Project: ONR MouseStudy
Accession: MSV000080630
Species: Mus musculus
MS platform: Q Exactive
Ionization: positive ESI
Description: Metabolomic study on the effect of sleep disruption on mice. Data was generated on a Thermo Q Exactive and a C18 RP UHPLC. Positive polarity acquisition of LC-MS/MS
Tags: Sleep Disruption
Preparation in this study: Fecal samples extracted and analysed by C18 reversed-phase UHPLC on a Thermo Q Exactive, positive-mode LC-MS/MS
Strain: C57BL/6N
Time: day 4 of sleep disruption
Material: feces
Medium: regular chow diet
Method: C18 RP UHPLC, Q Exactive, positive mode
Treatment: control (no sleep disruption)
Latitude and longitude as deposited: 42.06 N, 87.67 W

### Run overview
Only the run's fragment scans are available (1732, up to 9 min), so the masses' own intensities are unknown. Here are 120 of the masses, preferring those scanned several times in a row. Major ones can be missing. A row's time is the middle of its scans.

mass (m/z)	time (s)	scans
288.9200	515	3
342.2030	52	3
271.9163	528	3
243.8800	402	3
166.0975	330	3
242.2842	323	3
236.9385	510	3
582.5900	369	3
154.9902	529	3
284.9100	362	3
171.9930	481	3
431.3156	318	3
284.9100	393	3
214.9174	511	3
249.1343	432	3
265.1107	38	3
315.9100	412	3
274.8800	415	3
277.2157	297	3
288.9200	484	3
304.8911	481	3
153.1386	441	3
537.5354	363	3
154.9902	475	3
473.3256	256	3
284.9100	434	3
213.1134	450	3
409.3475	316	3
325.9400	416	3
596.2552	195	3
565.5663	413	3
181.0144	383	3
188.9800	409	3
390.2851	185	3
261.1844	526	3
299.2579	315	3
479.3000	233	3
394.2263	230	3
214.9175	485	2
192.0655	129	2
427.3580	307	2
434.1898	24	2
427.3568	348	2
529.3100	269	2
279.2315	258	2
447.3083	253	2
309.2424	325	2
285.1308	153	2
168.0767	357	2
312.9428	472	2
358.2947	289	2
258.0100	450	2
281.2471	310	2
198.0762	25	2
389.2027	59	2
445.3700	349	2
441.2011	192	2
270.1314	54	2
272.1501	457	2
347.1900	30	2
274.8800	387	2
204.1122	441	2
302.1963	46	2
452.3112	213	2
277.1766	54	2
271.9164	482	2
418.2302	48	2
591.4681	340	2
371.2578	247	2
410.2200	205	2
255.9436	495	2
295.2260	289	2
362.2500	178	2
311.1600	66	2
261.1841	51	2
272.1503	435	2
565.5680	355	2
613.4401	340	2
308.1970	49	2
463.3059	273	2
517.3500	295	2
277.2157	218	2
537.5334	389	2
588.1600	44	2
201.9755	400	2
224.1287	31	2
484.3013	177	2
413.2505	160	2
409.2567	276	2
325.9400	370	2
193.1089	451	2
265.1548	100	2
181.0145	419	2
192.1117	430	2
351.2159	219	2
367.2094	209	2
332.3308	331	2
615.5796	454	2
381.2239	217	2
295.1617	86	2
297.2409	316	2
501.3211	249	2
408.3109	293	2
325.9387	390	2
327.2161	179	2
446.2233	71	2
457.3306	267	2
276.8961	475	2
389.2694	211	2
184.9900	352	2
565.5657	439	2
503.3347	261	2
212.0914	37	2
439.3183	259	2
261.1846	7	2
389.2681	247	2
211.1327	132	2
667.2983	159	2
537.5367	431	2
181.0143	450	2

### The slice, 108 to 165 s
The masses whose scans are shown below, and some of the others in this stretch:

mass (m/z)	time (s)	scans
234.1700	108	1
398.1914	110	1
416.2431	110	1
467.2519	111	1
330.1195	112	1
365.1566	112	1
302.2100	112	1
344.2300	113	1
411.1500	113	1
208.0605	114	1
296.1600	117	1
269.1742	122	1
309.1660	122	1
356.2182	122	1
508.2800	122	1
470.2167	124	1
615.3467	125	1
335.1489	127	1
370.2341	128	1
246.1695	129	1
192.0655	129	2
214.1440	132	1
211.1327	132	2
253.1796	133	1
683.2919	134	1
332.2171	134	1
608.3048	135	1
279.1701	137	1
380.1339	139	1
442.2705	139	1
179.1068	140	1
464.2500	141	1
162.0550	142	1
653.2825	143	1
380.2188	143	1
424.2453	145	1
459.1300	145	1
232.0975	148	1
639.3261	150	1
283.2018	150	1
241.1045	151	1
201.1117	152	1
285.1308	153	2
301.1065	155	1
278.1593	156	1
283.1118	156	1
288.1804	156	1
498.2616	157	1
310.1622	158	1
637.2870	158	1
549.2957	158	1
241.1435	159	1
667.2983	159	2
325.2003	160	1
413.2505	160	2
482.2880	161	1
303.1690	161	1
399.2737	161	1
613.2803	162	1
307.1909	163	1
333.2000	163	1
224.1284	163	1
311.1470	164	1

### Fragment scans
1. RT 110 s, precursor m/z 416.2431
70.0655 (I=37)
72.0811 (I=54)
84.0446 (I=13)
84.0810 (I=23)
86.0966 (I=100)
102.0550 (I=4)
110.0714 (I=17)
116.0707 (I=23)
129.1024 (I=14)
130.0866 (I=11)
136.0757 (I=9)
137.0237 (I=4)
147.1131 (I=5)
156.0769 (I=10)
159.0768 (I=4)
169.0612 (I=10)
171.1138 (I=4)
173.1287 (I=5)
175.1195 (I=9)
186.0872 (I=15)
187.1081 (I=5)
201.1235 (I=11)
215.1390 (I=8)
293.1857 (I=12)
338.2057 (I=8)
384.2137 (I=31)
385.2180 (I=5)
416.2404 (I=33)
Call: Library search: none. No confident formula. By mass alone: 116.0707 C5H10NO2+, 86.0966 C5H12N+, 84.0810 C5H10N+, 72.0811 C4H10N+, 70.0655 C4H8N+. Possible markers: 86.0966 (leucine or isoleucine immonium), 84.0810 (lysine or pipecolate immonium), 70.0655 (proline immonium).

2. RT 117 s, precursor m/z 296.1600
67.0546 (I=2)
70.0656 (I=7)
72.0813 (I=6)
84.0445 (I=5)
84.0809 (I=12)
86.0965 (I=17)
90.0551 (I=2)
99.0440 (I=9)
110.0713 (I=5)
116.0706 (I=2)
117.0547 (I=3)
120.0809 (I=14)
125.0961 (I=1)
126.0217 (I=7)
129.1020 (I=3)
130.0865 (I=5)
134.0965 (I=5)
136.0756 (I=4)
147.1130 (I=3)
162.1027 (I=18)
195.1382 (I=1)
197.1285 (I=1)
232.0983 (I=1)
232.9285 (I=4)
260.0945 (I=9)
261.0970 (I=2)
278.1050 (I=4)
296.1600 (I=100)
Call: Fragments: 162.1027 C9H12N3+, 120.0809 C8H10N+, 99.0440 C5H7O2+, 86.0965 C5H12N+, 84.0809 C5H10N+, 70.0656 C4H8N+. Level 4: C14H21N3O4 | [M+H]+.

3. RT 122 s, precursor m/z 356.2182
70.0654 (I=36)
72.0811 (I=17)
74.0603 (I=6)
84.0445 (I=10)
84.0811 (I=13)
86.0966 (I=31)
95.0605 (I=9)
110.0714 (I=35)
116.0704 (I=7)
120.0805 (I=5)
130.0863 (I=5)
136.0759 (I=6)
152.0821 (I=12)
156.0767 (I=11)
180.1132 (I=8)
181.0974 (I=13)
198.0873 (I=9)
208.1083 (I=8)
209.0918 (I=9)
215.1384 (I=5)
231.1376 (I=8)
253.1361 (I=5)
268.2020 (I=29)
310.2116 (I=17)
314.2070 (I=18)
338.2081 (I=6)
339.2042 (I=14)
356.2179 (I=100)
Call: Assigned product ions: 314.2070 C15H28N3O4+, 268.2020 C14H26N3O2+, 110.0714 C5H8N3+, 86.0966 C5H12N+, 72.0811 C4H10N+, 70.0654 C4H8N+. Best ion formula, uncertain: C17H30N3O5+. (p = 0.78)

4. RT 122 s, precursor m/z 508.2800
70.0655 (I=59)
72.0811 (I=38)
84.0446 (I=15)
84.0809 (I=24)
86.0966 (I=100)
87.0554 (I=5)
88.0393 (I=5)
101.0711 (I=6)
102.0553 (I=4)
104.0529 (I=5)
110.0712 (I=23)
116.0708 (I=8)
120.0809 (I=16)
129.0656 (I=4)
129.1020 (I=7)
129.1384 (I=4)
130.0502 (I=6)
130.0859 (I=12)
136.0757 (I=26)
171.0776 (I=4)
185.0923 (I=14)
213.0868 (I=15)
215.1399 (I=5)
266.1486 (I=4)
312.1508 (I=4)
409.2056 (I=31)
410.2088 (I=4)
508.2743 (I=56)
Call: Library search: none. Tentative formulas, best first: C29H38N3O5+, score 0.08. By mass alone: 120.0809 C8H10N+, 86.0966 C5H12N+, 84.0809 C5H10N+, 72.0811 C4H10N+, 70.0655 C4H8N+. Possible markers: 120.0809 (phenylalanine immonium), 86.0966 (leucine or isoleucine immonium), 84.0809 (lysine or pipecolate immonium).

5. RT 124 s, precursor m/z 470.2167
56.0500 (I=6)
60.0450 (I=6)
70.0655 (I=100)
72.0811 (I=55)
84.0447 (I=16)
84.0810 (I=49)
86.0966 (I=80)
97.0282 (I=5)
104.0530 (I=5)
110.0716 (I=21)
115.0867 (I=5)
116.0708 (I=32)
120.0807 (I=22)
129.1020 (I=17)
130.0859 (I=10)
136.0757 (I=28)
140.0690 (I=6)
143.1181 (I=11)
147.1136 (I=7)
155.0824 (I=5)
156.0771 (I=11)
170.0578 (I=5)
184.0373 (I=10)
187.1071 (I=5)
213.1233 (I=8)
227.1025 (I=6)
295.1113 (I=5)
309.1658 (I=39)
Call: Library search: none. No confident formula. By mass alone: 116.0708 C5H10NO2+, 86.0966 C5H12N+, 84.0810 C5H10N+, 72.0811 C4H10N+, 70.0655 C4H8N+. Possible markers: 86.0966 (leucine or isoleucine immonium), 84.0810 (lysine or pipecolate immonium), 70.0655 (proline immonium).

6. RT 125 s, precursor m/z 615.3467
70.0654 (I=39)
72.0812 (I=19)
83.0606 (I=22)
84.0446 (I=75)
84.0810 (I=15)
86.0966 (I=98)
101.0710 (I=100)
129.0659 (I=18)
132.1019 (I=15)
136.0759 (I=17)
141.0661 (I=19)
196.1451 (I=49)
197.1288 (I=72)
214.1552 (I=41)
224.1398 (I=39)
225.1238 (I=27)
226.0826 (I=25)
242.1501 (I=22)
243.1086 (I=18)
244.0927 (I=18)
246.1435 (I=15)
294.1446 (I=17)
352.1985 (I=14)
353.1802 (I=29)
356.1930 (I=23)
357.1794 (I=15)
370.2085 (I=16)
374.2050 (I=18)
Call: Peaks explained: 214.1552 C10H20N3O2+, 197.1288 C10H17N2O2+, 196.1451 C10H18N3O+, 101.0710 C4H9N2O+, 86.0966 C5H12N+, 84.0446 C4H6NO+. Likely formula C26H46N8O9 ([M+H]+, ion C26H47N8O9+). (p = 0.99)

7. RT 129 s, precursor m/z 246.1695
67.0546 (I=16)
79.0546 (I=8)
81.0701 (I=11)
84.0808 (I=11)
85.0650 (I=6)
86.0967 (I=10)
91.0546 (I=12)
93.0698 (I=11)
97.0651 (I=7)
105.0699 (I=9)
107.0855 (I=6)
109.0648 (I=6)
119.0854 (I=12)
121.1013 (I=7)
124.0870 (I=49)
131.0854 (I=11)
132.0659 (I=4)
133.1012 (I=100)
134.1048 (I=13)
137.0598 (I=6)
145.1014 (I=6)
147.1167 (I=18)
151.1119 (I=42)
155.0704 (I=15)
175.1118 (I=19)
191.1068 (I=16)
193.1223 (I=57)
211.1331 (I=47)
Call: Fragment formulas: 211.1331 C12H19O3+, 193.1223 C12H17O2+, 133.1012 C10H13+. Likely formula C12H20O4 ([M+NH4]+, ion C12H24NO4+). (p = 0.97).
Candidates for C12H20O4 [M+NH4]+, with the chance of each: 11-hydroxy-9,10-dihydrojasmonic acid, CC(O)CCCC1C(=O)CCC1CC(=O)O (19%); 12-hydroxy-9,10-dihydrojasmonic acid, O=C(O)CC1CCC(=O)C1CCCCCO (3%); none of these (78%)

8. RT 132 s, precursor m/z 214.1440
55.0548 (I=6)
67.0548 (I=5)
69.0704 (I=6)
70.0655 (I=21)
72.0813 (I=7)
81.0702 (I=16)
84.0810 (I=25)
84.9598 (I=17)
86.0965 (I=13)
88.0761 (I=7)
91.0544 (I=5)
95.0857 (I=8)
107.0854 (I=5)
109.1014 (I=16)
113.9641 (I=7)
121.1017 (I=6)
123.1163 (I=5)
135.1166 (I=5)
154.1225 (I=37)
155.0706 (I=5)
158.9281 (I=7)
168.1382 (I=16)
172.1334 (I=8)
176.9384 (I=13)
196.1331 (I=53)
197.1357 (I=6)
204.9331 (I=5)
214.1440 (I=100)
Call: Fragment formulas: 196.1331 C11H18NO2+, 154.1225 C9H16NO+, 84.0810 C5H10N+, 70.0655 C4H8N+. Likely formula C11H19NO3 ([M+H]+, ion C11H20NO3+). (p = 0.87)

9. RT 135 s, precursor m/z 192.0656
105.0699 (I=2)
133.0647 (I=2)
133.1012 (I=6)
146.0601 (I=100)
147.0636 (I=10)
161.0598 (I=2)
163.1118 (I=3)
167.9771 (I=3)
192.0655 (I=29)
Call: Likely formula C10H9NO3 ([M+H]+, ion C10H10NO3+). (p = 0.98).
Candidates for C10H9NO3 [M+H]+, with the chance of each: 5-hydroxyindole-3-acetic acid, O=C(O)Cc1c[nH]c2ccc(O)cc12 (43%); (2-oxo-2,3-dihydro-1H-indol-3-yl)acetic acid, O=C(O)CC1C(O)=Nc2ccccc21 (12%); none of these (45%)

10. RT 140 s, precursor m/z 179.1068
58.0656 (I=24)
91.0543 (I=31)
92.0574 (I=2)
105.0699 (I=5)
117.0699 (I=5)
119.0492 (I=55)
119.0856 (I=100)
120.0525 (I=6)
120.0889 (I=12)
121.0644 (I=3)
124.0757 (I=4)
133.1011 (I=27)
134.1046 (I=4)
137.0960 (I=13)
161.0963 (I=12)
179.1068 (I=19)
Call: Fragment formulas: 161.0963 C11H13O+, 137.0960 C9H13O+, 133.1011 C10H13+, 119.0856 C9H11+, 119.0492 C8H7O+, 91.0543 C7H7+. Composition C11H15O2+; not identified further. (p = 1.00)

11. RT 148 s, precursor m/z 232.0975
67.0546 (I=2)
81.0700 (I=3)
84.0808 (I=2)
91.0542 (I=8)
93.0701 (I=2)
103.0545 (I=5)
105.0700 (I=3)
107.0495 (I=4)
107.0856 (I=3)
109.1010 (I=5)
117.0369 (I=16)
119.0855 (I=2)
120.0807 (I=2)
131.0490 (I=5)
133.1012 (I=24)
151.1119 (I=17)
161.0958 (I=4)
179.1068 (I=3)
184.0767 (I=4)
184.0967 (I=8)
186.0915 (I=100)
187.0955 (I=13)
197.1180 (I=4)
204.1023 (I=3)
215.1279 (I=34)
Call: Fragment formulas: 186.0915 C12H12NO+, 133.1012 C10H13+, 103.0545 C8H7+, 91.0542 C7H7+. Composition C13H14NO3+; not identified further. (p = 0.99). Likely class: Carboxylic acids and derivatives.
Candidates for C13H13NO3 [M+H]+, with the chance of each: 2-(furan-2-ylamino)-3-phenylpropanoic acid, O=C(O)C(Cc1ccccc1)Nc1ccco1 (8%); O=C(O)C(Cc1ccccc1)N1CC=CC1=O (in silico) (4%); none of these (88%)

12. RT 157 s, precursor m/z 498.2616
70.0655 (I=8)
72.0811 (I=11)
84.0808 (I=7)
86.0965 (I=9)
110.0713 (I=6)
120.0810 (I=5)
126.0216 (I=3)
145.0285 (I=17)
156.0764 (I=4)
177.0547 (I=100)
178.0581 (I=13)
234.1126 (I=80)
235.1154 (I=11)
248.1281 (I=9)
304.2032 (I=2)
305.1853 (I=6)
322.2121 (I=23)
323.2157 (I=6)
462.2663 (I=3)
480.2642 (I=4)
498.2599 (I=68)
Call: Fragments: 322.2121 C17H28N3O3+, 234.1126 C13H16NO3+, 177.0547 C10H9O3+, 145.0285 C9H5O2+, 86.0965 C5H12N+, 72.0811 C4H10N+. Likely formula C27H35N3O6 ([M+H]+, ion C27H36N3O6+). (p = 0.98).
Candidates for C27H35N3O6 [M+H]+, with the chance of each: COc1cc(C=CC(=O)NCCCN(CCCCN)C(=O)C=Cc2ccc(O)c(OC)c2)ccc1O (29%); Di-feruloyl-spermidine, COc1cc(C=CC(=O)NCCCCNCCCNC(=O)C=Cc2ccc(O)c(OC)c2)ccc1O (17%); COc1cc(C=CC(=O)NCCCCN(CCCN)C(=O)C=Cc2ccc(O)c(OC)c2)ccc1O (5%); none of these (49%)

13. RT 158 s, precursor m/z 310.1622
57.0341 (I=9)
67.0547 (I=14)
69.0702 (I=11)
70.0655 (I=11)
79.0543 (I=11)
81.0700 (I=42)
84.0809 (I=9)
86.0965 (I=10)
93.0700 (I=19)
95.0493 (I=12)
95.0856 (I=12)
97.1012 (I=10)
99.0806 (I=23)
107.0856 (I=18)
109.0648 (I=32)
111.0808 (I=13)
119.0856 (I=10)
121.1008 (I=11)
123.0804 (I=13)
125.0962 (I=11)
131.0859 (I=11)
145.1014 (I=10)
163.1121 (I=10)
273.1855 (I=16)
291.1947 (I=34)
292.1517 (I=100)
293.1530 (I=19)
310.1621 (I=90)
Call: Likely formula C14H25NO5 ([M+Na]+, ion C14H25NNaO5+). Another ion of the same compound would help confirm this. (p = 0.90)

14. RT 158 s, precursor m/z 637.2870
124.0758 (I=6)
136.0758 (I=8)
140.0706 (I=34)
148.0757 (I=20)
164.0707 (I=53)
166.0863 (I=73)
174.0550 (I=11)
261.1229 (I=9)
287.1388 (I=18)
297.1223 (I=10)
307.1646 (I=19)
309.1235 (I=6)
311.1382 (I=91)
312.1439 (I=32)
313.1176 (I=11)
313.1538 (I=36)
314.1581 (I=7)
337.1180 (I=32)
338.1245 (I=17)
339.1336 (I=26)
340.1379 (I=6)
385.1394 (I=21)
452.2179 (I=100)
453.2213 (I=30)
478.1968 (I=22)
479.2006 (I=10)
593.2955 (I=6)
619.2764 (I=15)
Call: Assigned product ions: 452.2179 C25H30N3O5+, 313.1538 C18H21N2O3+, 311.1382 C18H19N2O3+, 166.0863 C9H12NO2+, 164.0707 C9H10NO2+, 140.0706 C7H10NO2+. Likely formula C33H40N4O9 ([M+H]+, ion C33H41N4O9+). (p = 0.92).
Candidates for C33H40N4O9 [M+H]+, with the chance of each: CC1=C(CCC(=O)O)C(=Cc2[nH]c(CC3NC(=O)C(C(O)CO)=C3C)c(C)c2CCC(=O)O)N=C1C=C1NC(=O)C(C)=C1CCO (in silico) (6%); Cc1c(C=O)[nH]c(Cc2[nH]c3c(c2C)C(=O)C(C(=O)O)C3c2[nH]c(CC3NC(=O)C(CO)C3C)c(C)c2CCC(=O)O)c1CCO (in silico) (4%); none of these (90%)

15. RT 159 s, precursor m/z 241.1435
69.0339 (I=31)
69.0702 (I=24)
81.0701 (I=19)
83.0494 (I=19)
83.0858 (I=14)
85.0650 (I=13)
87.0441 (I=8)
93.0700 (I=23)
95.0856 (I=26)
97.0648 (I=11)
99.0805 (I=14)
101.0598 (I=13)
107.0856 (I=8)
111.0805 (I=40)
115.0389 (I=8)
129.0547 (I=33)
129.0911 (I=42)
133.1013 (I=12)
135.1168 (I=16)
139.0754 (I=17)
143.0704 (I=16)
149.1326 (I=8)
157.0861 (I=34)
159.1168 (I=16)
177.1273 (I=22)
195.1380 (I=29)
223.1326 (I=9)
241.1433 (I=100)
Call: Fragment formulas: 129.0911 C7H13O2+, 111.0805 C7H11O+. Likely formula C13H20O4 ([M+H]+, ion C13H21O4+). (p = 0.90)

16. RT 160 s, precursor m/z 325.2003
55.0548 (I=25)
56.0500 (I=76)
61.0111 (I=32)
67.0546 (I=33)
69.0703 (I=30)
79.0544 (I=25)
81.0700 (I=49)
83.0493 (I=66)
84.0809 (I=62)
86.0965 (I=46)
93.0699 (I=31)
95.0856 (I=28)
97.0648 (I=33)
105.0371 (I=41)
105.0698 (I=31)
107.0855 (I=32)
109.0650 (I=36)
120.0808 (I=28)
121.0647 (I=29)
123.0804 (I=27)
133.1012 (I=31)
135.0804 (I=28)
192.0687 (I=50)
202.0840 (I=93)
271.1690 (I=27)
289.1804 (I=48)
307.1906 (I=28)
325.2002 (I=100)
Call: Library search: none. No confident formula. Losses from the precursor: H2O to 307.1906, 2 H2O to 289.1804, 3 H2O to 271.1690. By mass alone: 86.0965 C5H12N+, 84.0809 C5H10N+, 81.0700 C6H9+, 67.0546 C5H7+, 56.0500 C3H6N+. Possible markers: 86.0965 (leucine or isoleucine immonium), 84.0809 (lysine or pipecolate immonium).

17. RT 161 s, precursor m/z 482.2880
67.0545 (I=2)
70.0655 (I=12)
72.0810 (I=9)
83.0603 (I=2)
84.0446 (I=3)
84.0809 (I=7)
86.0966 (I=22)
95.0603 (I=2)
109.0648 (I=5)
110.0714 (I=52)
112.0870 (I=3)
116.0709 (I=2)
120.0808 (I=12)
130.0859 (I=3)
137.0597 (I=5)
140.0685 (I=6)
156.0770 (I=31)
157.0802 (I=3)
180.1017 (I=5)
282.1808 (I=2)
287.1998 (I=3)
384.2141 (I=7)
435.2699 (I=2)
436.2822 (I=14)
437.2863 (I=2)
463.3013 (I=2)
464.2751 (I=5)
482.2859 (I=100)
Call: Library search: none. Tentative formulas, best first: C24H40N3O7+, score 0.35. Losses from the precursor: CH2O2 to 436.2822. By mass alone: 120.0808 C8H10N+, 86.0966 C5H12N+, 84.0809 C5H10N+, 72.0810 C4H10N+, 70.0655 C4H8N+. Possible markers: 120.0808 (phenylalanine immonium), 86.0966 (leucine or isoleucine immonium), 70.0655 (proline immonium).

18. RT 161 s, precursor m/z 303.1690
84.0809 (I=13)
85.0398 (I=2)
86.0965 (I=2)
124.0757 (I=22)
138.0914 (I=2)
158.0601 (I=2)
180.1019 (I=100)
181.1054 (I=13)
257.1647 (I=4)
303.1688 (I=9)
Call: Fragments: 180.1019 C10H14NO2+, 124.0757 C7H10NO+. Best ion formula, uncertain: C17H23N2O3+. (p = 0.53)

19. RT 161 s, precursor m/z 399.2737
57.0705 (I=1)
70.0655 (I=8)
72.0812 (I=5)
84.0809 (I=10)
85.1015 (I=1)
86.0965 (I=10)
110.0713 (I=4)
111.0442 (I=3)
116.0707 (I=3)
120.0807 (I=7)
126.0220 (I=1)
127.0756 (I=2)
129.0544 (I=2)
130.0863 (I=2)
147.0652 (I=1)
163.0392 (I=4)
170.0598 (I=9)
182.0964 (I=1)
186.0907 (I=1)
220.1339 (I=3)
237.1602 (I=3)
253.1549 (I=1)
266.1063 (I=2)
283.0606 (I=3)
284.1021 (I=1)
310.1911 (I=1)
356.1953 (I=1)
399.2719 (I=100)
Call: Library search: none. No confident formula. By mass alone: 120.0807 C8H10N+, 86.0965 C5H12N+, 84.0809 C5H10N+, 72.0812 C4H10N+, 70.0655 C4H8N+. Possible markers: 120.0807 (phenylalanine immonium), 86.0965 (leucine or isoleucine immonium), 84.0809 (lysine or pipecolate immonium).

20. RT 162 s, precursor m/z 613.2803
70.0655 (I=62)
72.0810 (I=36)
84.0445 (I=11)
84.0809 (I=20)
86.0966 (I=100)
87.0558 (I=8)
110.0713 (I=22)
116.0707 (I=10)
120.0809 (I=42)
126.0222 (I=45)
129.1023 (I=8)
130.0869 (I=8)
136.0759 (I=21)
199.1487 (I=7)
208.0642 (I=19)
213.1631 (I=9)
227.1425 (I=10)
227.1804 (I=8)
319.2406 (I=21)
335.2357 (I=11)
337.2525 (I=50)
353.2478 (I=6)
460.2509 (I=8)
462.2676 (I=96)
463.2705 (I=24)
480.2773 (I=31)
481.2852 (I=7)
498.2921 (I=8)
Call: Assigned ions: 462.2676 C22H40NO9+, 126.0222 C2H8NO3S+, 86.0966 C5H12N+, 70.0655 C4H8N+. Tentatively 3-Sulfocholyltaurine, CC(CCC(=O)NCCS(=O)(=O)O)C1CCC2C3C(O)CC4CC(OS(=O)(=O)O)CCC4(C)C3CC(O)C12C or a related isomer (C26H45NO10S2, [M+NH4]+). (p = 0.52).
Candidates for C26H45NO10S2 [M+NH4]+, with the chance of each: 3-Sulfocholyltaurine, CC(CCC(=O)NCCS(=O)(=O)O)C1CCC2C3C(O)CC4CC(OS(=O)(=O)O)CCC4(C)C3CC(O)C12C (39%); CC(CCC(=O)NCCS(=O)(=O)O)C1CCC2C3C(OS(=O)(=O)O)CC4CC(O)CCC4(C)C3CC(O)C12C (4%); none of these (57%)

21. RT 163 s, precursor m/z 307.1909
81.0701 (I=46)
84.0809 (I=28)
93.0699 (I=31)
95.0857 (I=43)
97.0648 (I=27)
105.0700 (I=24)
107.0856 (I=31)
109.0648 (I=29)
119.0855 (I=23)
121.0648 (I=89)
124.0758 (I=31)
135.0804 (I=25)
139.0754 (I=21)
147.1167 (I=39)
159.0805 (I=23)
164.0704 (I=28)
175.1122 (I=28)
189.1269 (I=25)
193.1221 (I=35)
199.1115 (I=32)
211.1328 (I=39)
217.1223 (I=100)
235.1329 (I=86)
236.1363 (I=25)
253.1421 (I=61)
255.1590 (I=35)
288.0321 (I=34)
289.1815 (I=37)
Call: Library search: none. No confident formula. Losses from the precursor: H2O to 289.1815. By mass alone: 147.1167 C11H15+, 107.0856 C8H11+, 95.0857 C7H11+, 93.0699 C7H9+, 81.0701 C6H9+.

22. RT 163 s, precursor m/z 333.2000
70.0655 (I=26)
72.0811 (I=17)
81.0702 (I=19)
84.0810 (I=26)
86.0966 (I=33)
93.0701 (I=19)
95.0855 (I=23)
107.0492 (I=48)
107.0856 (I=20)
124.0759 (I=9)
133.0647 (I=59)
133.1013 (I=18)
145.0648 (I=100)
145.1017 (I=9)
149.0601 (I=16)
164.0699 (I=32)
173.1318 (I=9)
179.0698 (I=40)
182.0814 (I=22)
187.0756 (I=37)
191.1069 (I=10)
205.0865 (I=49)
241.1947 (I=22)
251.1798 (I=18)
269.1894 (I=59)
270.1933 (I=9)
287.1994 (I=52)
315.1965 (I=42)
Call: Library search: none. No confident formula. By mass alone: 107.0856 C8H11+, 95.0855 C7H11+, 86.0966 C5H12N+, 84.0810 C5H10N+, 70.0655 C4H8N+. Possible markers: 86.0966 (leucine or isoleucine immonium), 84.0810 (lysine or pipecolate immonium), 70.0655 (proline immonium).

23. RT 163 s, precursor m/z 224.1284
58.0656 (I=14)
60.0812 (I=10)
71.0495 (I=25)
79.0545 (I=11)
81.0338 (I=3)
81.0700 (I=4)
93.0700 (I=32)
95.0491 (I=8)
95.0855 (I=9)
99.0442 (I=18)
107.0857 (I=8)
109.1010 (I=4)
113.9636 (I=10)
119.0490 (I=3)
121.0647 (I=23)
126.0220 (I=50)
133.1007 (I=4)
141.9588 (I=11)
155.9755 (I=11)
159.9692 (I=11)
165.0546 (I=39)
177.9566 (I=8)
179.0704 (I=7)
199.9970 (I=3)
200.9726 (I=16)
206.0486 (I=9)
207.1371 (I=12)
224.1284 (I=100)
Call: Assigned ions: 165.0546 C9H9O3+, 121.0647 C8H9O+, 99.0442 C5H7O2+, 93.0700 C7H9+, 71.0495 C4H7O+, 58.0656 C3H8N+. Best ion formula, uncertain: C12H18NO3+. (p = 0.61)

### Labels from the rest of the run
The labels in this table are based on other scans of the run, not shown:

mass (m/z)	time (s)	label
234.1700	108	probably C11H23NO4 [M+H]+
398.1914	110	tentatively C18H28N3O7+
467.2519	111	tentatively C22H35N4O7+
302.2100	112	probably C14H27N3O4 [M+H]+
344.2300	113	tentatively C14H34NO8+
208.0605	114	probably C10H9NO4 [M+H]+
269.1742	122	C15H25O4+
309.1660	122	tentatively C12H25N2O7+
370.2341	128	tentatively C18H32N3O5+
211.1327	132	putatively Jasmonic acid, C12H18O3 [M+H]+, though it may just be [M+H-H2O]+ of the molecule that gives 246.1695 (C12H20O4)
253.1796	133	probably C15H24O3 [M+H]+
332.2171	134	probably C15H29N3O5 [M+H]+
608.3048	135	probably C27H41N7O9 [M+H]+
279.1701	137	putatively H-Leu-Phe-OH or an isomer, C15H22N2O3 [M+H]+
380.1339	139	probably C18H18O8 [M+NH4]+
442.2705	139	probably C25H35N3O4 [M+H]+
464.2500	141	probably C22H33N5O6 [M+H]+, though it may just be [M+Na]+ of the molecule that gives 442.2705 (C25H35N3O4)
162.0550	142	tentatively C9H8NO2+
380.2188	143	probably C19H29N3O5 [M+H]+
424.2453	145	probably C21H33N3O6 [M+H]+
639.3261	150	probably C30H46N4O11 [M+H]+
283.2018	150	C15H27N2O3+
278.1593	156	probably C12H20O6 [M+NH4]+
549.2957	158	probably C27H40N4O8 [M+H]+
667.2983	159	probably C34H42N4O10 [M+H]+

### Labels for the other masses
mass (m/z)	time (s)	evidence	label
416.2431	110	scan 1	no label
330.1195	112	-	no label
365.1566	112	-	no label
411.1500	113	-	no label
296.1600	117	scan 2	probably C14H21N3O4 [M+H]+
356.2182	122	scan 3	tentatively C17H30N3O5+
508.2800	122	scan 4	no label
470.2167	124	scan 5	no label
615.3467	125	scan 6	probably C26H46N8O9 [M+H]+
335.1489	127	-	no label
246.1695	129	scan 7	probably C12H20O4 [M+NH4]+
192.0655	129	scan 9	probably C10H9NO3 [M+H]+
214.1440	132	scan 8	probably C11H19NO3 [M+H]+
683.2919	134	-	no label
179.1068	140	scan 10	C11H15O2+
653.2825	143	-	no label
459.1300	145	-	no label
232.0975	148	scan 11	C13H14NO3+
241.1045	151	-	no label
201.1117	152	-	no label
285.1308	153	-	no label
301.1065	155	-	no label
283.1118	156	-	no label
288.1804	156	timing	probably [M+H]+ of the molecule that gives 310.1622 (C14H25NO5)
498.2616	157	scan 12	probably C27H35N3O6 [M+H]+
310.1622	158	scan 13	probably C14H25NO5 [M+Na]+
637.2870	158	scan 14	probably C33H40N4O9 [M+H]+
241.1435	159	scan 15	probably C13H20O4 [M+H]+
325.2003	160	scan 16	no label
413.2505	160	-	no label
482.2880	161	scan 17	no label
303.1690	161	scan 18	tentatively C17H23N2O3+
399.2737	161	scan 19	no label
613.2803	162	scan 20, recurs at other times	tentatively 3-Sulfocholyltaurine or an isomer, C26H45NO10S2 [M+NH4]+ (perhaps background, or a peak's tail)
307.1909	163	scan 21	no label
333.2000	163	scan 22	no label
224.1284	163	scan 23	tentatively C12H18NO3+
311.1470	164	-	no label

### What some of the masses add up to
- At 158 s, 2 masses probably come from one molecule, C14H25NO5: 310.1622 [M+Na]+ and 288.1804 [M+H]+.